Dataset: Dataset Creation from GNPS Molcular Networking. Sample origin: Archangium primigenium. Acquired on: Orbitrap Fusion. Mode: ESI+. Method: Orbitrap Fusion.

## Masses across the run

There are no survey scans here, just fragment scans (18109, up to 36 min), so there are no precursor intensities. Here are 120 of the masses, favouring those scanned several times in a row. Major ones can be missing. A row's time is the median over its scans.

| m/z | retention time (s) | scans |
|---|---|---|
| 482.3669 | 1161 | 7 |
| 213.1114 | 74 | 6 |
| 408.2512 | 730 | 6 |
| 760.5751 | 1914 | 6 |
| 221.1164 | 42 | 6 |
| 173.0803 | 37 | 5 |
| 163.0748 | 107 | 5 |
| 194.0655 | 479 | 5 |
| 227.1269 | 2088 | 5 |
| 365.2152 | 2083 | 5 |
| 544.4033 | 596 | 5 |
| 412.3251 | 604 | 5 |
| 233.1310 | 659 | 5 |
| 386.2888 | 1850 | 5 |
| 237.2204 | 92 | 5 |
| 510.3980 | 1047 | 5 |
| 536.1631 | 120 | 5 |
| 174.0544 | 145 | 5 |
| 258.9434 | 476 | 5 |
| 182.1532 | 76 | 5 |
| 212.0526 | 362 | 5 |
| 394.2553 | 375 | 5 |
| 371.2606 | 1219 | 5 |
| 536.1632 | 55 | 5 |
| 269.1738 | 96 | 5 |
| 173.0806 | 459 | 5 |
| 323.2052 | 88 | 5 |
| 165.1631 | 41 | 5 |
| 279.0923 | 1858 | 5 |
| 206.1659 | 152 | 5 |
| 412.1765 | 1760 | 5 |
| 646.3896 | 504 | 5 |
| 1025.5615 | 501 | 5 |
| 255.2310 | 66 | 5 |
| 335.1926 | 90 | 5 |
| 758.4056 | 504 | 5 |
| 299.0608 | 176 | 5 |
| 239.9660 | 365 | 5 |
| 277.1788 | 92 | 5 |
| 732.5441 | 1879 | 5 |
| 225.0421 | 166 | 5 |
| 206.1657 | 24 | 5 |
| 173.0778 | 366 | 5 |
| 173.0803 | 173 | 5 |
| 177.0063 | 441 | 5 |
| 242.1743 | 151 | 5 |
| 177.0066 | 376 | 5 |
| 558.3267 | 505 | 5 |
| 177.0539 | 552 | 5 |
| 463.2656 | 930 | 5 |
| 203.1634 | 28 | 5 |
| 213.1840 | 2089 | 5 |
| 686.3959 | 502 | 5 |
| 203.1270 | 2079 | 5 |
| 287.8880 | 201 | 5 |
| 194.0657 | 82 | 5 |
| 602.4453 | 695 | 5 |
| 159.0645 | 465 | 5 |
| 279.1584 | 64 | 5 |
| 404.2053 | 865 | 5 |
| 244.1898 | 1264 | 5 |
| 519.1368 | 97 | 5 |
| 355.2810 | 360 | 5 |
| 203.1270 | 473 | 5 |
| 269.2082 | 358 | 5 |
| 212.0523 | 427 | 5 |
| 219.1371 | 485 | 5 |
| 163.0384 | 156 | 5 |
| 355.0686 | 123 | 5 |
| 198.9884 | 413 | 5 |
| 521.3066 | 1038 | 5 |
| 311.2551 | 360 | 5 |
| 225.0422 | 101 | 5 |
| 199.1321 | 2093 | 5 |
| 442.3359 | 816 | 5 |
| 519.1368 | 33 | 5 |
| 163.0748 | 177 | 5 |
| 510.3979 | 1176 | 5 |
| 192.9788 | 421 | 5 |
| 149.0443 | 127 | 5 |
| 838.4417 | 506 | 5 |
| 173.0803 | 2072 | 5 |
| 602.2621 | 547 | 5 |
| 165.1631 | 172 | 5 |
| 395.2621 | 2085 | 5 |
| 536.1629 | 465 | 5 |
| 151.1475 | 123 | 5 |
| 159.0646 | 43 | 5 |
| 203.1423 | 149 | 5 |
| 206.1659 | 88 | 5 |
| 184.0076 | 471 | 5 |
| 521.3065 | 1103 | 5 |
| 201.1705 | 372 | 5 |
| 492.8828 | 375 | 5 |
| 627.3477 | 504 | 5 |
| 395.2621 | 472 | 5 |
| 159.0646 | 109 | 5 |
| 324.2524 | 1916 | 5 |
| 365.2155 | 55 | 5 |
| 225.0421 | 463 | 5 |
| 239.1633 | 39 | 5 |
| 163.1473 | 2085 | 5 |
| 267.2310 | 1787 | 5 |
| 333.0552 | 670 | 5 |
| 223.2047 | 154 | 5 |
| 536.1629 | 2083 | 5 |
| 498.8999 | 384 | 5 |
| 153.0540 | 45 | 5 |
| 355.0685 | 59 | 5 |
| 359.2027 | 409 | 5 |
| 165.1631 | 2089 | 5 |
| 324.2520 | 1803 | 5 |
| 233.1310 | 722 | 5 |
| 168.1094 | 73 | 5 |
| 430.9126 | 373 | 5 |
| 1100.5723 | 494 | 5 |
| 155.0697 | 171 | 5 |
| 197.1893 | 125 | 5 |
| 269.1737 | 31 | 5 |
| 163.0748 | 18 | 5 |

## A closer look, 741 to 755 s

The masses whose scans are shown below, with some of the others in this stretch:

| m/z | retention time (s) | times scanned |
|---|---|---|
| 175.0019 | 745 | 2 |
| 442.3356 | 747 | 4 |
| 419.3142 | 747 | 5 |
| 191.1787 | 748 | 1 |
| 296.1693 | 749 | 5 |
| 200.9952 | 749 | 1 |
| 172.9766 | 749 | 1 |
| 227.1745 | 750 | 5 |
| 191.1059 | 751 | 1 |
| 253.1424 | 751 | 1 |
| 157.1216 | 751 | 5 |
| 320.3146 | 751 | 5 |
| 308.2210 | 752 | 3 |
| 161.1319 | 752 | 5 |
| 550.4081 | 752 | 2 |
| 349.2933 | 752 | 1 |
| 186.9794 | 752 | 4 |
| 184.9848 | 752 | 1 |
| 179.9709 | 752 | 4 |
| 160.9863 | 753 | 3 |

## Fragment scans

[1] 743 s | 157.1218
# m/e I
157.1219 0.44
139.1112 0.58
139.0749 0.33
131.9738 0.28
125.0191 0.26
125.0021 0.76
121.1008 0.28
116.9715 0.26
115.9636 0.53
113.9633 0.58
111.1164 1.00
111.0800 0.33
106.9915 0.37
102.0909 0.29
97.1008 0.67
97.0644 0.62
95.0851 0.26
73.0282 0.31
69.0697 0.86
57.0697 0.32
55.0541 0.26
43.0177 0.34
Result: Ion C9H17O2+, likely [M+H]+ of C9H16O2; structure open. Confidence 0.99.
Peak assignments: 43.0177 = C2H3O+ loss of C7H14O | 55.0541 = C4H7+ loss of C5H10O2 | 57.0697 = C4H9+ loss of C5H8O2 | 69.0697 = C5H9+ loss of C4H8O2 | 73.0282 = C3H5O2+ loss of C6H12 | 95.0851 = C7H11+ loss of C2H6O2 | 97.0644 = C6H9O+ loss of C3H8O | 97.1008 = C7H13+ loss of C2H4O2 | 111.0800 = C7H11O+ loss of C2H6O | 111.1164 = C8H15+ loss of CH2O2 | 121.1008 = C9H13+ loss of 2 H2O | 139.1112 = C9H15O+ loss of H2O | 157.1219 = C9H17O2+ precursor

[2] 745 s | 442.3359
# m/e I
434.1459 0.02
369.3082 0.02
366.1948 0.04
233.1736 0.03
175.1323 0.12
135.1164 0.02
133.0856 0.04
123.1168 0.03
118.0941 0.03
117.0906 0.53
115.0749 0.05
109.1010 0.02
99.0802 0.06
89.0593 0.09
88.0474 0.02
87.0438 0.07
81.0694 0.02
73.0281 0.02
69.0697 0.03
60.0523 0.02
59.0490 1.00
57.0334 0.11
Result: [M+NH4]+ of C21H44O8: PPG (7), CC(O)COC(C)COC(C)COC(C)COC(C)COC(C)COC(C)CO, or an isomer much like it. Confidence 0.94. Likely class: Organooxygen compounds.
Ranked candidates for C21H44O8 [M+NH4]+: PPG (7), CC(O)COC(C)COC(C)COC(C)COC(C)COC(C)COC(C)CO: 0.42 | CC(O)COCC(C)OCC(C)OCC(C)OCC(C)OCC(C)OCC(C)O: 0.03 | not listed: 0.55
Peak assignments: 57.0334 = C3H5O+ | 59.0490 = C3H7O+ | 87.0438 = C4H7O2+ | 89.0593 = C4H9O2+ | 99.0802 = C6H11O+ | 115.0749 = C6H11O2+ | 117.0906 = C6H13O2+ | 175.1323 = C9H19O3+

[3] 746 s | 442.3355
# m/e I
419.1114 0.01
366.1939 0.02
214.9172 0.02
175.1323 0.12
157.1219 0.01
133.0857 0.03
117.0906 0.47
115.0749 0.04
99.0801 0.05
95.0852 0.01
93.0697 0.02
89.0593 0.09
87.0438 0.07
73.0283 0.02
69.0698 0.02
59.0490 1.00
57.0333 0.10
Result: [M+NH4]+ of C21H44O8: PPG (7), CC(O)COC(C)COC(C)COC(C)COC(C)COC(C)COC(C)CO, or an isomer much like it. Confidence 0.95. Likely class: Organooxygen compounds.
Ranked candidates for C21H44O8 [M+NH4]+: PPG (7), CC(O)COC(C)COC(C)COC(C)COC(C)COC(C)COC(C)CO: 0.42 | CC(O)COCC(C)OCC(C)OCC(C)OCC(C)OCC(C)OCC(C)O: 0.03 | not listed: 0.55
Peak assignments: 57.0333 = C3H5O+ | 59.0490 = C3H7O+ | 87.0438 = C4H7O2+ | 89.0593 = C4H9O2+ | 99.0801 = C6H11O+ | 115.0749 = C6H11O2+ | 117.0906 = C6H13O2+ | 175.1323 = C9H19O3+

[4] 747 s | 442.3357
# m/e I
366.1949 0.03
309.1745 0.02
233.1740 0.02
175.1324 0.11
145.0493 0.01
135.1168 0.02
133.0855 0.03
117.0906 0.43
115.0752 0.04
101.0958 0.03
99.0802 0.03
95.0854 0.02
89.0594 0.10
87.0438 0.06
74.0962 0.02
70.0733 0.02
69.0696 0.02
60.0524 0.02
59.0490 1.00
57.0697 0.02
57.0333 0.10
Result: [M+NH4]+ of C21H44O8: PPG (7), CC(O)COC(C)COC(C)COC(C)COC(C)COC(C)COC(C)CO, or an isomer much like it. Confidence 0.95.
Ranked candidates for C21H44O8 [M+NH4]+: PPG (7), CC(O)COC(C)COC(C)COC(C)COC(C)COC(C)COC(C)CO: 0.42 | CC(O)COCC(C)OCC(C)OCC(C)OCC(C)OCC(C)OCC(C)O: 0.03 | not listed: 0.55
Peak assignments: 57.0333 = C3H5O+ | 59.0490 = C3H7O+ | 87.0438 = C4H7O2+ | 89.0594 = C4H9O2+ | 117.0906 = C6H13O2+ | 175.1324 = C9H19O3+

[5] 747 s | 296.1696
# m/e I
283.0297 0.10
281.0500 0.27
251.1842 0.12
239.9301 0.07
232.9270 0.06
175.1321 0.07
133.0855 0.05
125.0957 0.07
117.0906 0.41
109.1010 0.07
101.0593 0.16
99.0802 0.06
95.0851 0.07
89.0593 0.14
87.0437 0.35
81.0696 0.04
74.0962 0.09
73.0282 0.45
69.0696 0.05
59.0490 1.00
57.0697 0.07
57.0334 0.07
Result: Ion C12H26NO7+, likely [M+NH4]+ of C12H22O7; structure open. Confidence 0.95.
Peak assignments: 57.0334 = C3H5O+ | 57.0697 = C4H9+ | 59.0490 = C3H7O+ | 69.0696 = C5H9+ | 73.0282 = C3H5O2+ | 81.0696 = C6H9+ | 87.0437 = C4H7O2+ | 89.0593 = C4H9O2+ | 95.0851 = C7H11+ | 99.0802 = C6H11O+ loss of C6H15NO6 | 101.0593 = C5H9O2+ loss of C7H17NO5 | 109.1010 = C8H13+ | 117.0906 = C6H13O2+ loss of C6H13NO5 | 125.0957 = C8H13O+ | 175.1321 = C9H19O3+ loss of C3H7NO4

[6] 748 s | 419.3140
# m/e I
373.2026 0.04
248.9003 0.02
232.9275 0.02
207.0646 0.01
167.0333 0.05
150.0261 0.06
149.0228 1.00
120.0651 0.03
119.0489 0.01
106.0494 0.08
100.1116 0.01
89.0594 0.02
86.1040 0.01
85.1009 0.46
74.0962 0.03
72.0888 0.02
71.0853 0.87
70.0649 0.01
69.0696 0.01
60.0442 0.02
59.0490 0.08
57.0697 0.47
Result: Tentative formulas, best first: C26H43O4+ 0.65. Assuming C26H43O4+: fragment formulas: 167.0333 C8H7O4+, 149.0228 C8H5O3+, 85.1009 C6H13+, 71.0853 C5H11+, 59.0490 C3H7O+, 57.0697 C4H9+. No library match. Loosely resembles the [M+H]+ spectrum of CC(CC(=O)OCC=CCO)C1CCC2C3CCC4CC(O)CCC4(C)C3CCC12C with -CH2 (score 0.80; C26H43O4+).

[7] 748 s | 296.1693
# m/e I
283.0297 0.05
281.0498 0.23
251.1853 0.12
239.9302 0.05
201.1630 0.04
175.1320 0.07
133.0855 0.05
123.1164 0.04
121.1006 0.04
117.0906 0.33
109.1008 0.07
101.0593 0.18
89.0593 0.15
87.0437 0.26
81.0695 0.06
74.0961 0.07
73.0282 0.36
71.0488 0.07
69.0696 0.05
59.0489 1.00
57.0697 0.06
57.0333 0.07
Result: Ion C12H26NO7+, likely [M+NH4]+ of C12H22O7; structure open. Confidence 0.94.
Peak assignments: 57.0333 = C3H5O+ | 57.0697 = C4H9+ | 59.0489 = C3H7O+ | 69.0696 = C5H9+ | 71.0488 = C4H7O+ | 73.0282 = C3H5O2+ | 81.0695 = C6H9+ | 87.0437 = C4H7O2+ | 89.0593 = C4H9O2+ | 101.0593 = C5H9O2+ loss of C7H17NO5 | 109.1008 = C8H13+ | 117.0906 = C6H13O2+ loss of C6H13NO5 | 175.1320 = C9H19O3+ loss of C3H7NO4

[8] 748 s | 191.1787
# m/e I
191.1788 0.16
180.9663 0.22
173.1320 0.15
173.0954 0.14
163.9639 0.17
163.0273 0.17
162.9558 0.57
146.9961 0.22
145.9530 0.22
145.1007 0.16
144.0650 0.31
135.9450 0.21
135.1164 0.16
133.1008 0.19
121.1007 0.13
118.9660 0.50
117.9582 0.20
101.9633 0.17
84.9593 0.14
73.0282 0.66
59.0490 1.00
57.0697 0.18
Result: Ion formula probably C14H23+. The call may need more than this one scan. Much of the strong signal is not assigned to this ion.

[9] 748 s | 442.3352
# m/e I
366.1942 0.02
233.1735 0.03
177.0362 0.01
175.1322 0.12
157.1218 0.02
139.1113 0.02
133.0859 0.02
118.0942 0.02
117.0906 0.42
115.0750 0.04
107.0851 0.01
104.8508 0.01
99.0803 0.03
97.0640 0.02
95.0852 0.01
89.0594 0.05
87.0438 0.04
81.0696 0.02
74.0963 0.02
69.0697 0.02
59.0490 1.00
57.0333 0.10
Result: [M+NH4]+ of C21H44O8: PPG (7), CC(O)COC(C)COC(C)COC(C)COC(C)COC(C)COC(C)CO, or an isomer much like it. Confidence 0.95. Likely class: Organooxygen compounds.
Ranked candidates for C21H44O8 [M+NH4]+: PPG (7), CC(O)COC(C)COC(C)COC(C)COC(C)COC(C)COC(C)CO: 0.42 | CC(O)COCC(C)OCC(C)OCC(C)OCC(C)OCC(C)OCC(C)O: 0.03 | not listed: 0.55
Peak assignments: 57.0333 = C3H5O+ | 59.0490 = C3H7O+ | 89.0594 = C4H9O2+ | 115.0750 = C6H11O2+ | 117.0906 = C6H13O2+ | 175.1322 = C9H19O3+

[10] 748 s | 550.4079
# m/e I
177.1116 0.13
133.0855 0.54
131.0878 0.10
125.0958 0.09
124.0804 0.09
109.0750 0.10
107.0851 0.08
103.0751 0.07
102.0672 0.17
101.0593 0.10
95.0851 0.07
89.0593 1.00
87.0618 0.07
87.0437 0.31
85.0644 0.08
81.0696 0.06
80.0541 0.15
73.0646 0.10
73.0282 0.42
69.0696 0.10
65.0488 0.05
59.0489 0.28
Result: By mass alone: 125.0958 C8H13O+, 107.0851 C8H11+, 103.0751 C5H11O2+, 101.0593 C5H9O2+, 95.0851 C7H11+, 89.0593 C4H9O2+, 87.0437 C4H7O2+, 85.0644 C5H9O+, 81.0696 C6H9+, 73.0646 C4H9O+, 73.0282 C3H5O2+, 69.0696 C5H9+, 59.0489 C3H7O+. Formula: undetermined. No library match.

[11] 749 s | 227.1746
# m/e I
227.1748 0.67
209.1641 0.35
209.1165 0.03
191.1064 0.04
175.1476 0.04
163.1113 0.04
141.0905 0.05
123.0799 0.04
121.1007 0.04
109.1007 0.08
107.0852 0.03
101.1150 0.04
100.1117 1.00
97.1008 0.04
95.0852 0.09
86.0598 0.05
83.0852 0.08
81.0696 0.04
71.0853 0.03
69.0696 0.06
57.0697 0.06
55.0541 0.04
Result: The ion is C12H23N2O2+. Confidence 0.97.
Peak assignments: 55.0541 = C4H7+ loss of C8H16N2O2 | 57.0697 = C4H9+ loss of C8H14N2O2 | 69.0696 = C5H9+ loss of C7H14N2O2 | 83.0852 = C6H11+ loss of C6H12N2O2 | 86.0598 = C4H8NO+ loss of C8H15NO | 95.0852 = C7H11+ loss of C5H12N2O2 | 100.1117 = C6H14N+ loss of C6H9NO2 | 109.1007 = C8H13+ loss of C4H10N2O2 | 121.1007 = C9H13+ loss of C3H10N2O2 | 141.0905 = C8H13O2+ loss of C4H10N2 | 209.1641 = C12H21N2O+ loss of H2O | 227.1748 = C12H23N2O2+ precursor

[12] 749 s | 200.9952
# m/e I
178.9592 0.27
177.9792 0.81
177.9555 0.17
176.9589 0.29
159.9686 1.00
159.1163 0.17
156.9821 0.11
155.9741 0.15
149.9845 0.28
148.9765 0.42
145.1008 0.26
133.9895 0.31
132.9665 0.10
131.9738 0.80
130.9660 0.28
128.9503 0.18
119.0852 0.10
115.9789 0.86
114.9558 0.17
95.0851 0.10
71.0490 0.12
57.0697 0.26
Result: Likely inorganic or metal-containing ion. Confidence 0.65.

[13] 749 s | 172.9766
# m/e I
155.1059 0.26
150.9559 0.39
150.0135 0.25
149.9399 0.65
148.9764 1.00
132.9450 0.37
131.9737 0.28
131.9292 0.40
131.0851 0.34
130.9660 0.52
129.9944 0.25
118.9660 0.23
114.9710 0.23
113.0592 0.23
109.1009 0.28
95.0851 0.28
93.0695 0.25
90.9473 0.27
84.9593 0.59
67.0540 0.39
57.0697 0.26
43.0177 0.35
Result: Mass differences fit C2H2O to 130.9660. Formula: undetermined. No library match.

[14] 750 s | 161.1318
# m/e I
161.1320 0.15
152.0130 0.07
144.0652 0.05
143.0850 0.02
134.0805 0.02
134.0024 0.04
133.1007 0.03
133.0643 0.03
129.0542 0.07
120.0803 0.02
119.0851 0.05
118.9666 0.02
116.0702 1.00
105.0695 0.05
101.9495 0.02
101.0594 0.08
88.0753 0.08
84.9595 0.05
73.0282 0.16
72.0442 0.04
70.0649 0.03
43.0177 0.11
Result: The ion is C12H17+. This ion alone may not settle the call. Much of the strong signal is not assigned to this ion.

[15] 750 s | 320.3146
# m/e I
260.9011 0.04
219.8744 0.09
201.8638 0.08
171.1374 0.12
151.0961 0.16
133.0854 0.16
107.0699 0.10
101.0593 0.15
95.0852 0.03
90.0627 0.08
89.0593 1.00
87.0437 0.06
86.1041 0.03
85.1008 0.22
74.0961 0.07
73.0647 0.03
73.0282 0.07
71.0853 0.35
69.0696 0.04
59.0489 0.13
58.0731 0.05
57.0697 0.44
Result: Ion formula probably C18H42NO3+. Confidence 0.70.
Ranked candidates for C18H38O3 [M+NH4]+: 2-(2-tetradecoxyethoxy)ethanol, CCCCCCCCCCCCCCOCCOCCO: 0.23 | not listed: 0.77
Peak assignments: 57.0697 = C4H9+ | 59.0489 = C3H7O+ | 71.0853 = C5H11+ | 73.0282 = C3H5O2+ | 85.1008 = C6H13+ | 87.0437 = C4H7O2+ | 101.0593 = C5H9O2+ | 107.0699 = C4H11O3+ | 171.1374 = C10H19O2+

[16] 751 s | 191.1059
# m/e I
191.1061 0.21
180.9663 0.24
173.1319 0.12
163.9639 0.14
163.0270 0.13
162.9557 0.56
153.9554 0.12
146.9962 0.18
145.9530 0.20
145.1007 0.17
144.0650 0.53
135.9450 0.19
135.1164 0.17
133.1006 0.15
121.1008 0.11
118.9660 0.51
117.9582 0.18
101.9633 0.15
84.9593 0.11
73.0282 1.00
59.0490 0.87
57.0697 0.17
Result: The ion is C12H15O2+.

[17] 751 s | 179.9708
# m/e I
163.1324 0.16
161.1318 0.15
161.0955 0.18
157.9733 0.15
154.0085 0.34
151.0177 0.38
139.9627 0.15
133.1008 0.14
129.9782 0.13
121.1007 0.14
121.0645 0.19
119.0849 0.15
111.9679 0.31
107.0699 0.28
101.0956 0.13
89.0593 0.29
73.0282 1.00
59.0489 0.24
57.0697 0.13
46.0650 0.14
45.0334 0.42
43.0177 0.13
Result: By mass alone: 43.0177 C2H3O+. Formula: undetermined. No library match.

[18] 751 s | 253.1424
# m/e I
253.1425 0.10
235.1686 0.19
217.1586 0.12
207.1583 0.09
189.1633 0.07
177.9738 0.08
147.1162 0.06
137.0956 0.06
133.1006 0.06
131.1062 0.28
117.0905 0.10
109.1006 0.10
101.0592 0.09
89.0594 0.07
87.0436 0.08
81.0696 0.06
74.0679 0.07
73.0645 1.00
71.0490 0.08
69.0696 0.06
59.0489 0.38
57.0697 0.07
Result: Ion C14H21O4+, likely [M+H]+ of C14H20O4; structure open. Confidence 0.95.
Peak assignments: 57.0697 = C4H9+ loss of C10H12O4 | 59.0489 = C3H7O+ loss of C11H14O3 | 69.0696 = C5H9+ loss of C9H12O4 | 71.0490 = C4H7O+ loss of C10H14O3 | 73.0645 = C4H9O+ loss of C10H12O3 | 81.0696 = C6H9+ loss of C8H12O4 | 87.0436 = C4H7O2+ loss of C10H14O2 | 101.0592 = C5H9O2+ loss of C9H12O2 | 109.1006 = C8H13+ loss of C6H8O4 | 117.0905 = C6H13O2+ loss of C8H8O2 | 131.1062 = C7H15O2+ loss of C7H6O2 | 137.0956 = C9H13O+ loss of C5H8O3 | 147.1162 = C11H15+ loss of C3H6O4 | 253.1425 = C14H21O4+ precursor

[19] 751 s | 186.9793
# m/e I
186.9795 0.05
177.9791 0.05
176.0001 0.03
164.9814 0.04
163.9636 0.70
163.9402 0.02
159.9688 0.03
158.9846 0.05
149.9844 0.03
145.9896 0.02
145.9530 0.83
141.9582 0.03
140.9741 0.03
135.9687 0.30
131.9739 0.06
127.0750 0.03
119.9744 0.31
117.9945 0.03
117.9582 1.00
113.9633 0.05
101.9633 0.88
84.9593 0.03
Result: Likely inorganic or metal-containing ion. Confidence 0.80.

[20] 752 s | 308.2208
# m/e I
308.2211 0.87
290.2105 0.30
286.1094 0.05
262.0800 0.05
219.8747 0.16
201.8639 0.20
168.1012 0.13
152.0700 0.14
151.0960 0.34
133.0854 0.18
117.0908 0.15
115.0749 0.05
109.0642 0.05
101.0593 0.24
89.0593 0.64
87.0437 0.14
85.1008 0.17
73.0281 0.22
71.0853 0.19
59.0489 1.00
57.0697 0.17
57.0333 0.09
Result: The ion is C18H30NO3+. Confidence 1.00.
Peak assignments: 57.0333 = C3H5O+ | 57.0697 = C4H9+ | 59.0489 = C3H7O+ | 71.0853 = C5H11+ | 73.0281 = C3H5O2+ | 85.1008 = C6H13+ | 87.0437 = C4H7O2+ | 101.0593 = C5H9O2+ | 109.0642 = C7H9O+ loss of C11H21NO2 | 115.0749 = C6H11O2+ loss of C12H19NO | 117.0908 = C6H13O2+ loss of C12H17NO | 152.0700 = C8H10NO2+ loss of C10H20O | 168.1012 = C9H14NO2+ loss of C9H16O | 290.2105 = C18H28NO2+ loss of H2O | 308.2211 = C18H30NO3+ precursor

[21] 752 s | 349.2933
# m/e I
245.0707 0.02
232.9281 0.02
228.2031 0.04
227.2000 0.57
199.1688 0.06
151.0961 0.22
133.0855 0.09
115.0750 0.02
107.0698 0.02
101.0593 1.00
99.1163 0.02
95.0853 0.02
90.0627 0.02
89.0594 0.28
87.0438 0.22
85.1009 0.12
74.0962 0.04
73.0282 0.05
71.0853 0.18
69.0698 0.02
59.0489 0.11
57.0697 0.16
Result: Tentatively 2-[2-[2-(2-undecoxyethoxy)ethoxy]ethoxy]ethanol, CCCCCCCCCCCOCCOCCOCCOCCO or a related isomer (C19H40O5, [M+H]+). Confidence 0.51. Likely class: Organooxygen compounds.
Ranked candidates for C19H40O5 [M+H]+: 2-[2-[2-(2-undecoxyethoxy)ethoxy]ethoxy]ethanol, CCCCCCCCCCCOCCOCCOCCOCCO: 0.40 | 2-[2-[2-[2-(3-methyldecoxy)ethoxy]ethoxy]ethoxy]ethanol, CCCCCCCC(C)CCOCCOCCOCCOCCO: 0.04 | 2-[2-[2-[2-(2-methyldecoxy)ethoxy]ethoxy]ethoxy]ethanol, CCCCCCCCC(C)COCCOCCOCCOCCO: 0.04 | not listed: 0.52
Peak assignments: 57.0697 = C4H9+ | 59.0489 = C3H7O+ | 71.0853 = C5H11+ | 73.0282 = C3H5O2+ | 85.1009 = C6H13+ | 87.0438 = C4H7O2+ | 101.0593 = C5H9O2+ | 151.0961 = C6H15O4+ loss of C13H26O

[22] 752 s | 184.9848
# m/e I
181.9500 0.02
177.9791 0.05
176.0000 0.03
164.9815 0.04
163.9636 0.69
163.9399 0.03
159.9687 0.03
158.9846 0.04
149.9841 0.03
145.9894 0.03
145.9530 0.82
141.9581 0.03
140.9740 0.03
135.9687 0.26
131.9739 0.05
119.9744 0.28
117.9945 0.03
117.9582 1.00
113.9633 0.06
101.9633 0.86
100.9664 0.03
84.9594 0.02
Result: Likely inorganic or metal-containing ion. Confidence 0.80.

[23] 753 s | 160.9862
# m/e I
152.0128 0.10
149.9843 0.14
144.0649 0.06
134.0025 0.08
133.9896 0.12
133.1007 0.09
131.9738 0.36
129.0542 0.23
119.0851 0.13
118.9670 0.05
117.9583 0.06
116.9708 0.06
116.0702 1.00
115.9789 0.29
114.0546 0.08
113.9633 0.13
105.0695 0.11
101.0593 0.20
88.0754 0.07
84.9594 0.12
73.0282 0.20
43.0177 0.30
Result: Formula: undetermined. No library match.

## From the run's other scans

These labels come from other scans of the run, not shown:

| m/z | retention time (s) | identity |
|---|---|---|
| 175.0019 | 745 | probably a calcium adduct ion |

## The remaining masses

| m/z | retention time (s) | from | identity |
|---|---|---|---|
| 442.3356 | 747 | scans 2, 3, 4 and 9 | PPG (7) or an isomer, C21H44O8 [M+NH4]+, usually a lab contaminant |
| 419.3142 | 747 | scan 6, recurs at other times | not assigned (perhaps background, or a peak's tail) |
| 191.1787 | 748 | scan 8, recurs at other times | tentatively C14H23+ (the spectrum may be mixed) (perhaps background, or a peak's tail) |
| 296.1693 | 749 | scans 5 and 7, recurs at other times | probably C12H22O7 [M+NH4]+ (perhaps background, or a peak's tail) |
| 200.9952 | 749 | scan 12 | probably an inorganic or metal-containing ion |
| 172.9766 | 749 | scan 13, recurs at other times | not assigned (perhaps background, or a peak's tail) |
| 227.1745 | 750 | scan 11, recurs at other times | C12H23N2O2+ (perhaps background, or a peak's tail) |
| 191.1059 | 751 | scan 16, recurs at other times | probably C12H15O2+ (perhaps background, or a peak's tail) |
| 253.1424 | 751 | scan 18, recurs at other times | probably C14H20O4 [M+H]+ (perhaps background, or a peak's tail) |
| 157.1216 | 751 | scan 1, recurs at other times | probably C9H16O2 [M+H]+ (perhaps background, or a peak's tail) |
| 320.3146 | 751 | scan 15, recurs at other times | tentatively C18H42NO3+ (perhaps background, or a peak's tail) |
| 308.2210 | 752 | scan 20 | C18H30NO3+ |
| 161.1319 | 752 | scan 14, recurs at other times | probably C12H17+ (the spectrum may be mixed) (perhaps background, or a peak's tail) |
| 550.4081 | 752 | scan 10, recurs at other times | not assigned (perhaps background, or a peak's tail) |
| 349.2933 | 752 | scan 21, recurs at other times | tentatively 2-[2-[2-(2-undecoxyethoxy)ethoxy]ethoxy]ethanol or an isomer, C19H40O5 [M+H]+, usually a lab contaminant (perhaps background, or a peak's tail) |
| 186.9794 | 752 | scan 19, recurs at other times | probably an inorganic or metal-containing ion (perhaps background, or a peak's tail) |
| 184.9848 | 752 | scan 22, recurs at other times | probably an inorganic or metal-containing ion (perhaps background, or a peak's tail) |
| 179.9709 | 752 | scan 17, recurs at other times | not assigned (perhaps background, or a peak's tail) |
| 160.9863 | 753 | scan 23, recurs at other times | not assigned (perhaps background, or a peak's tail) |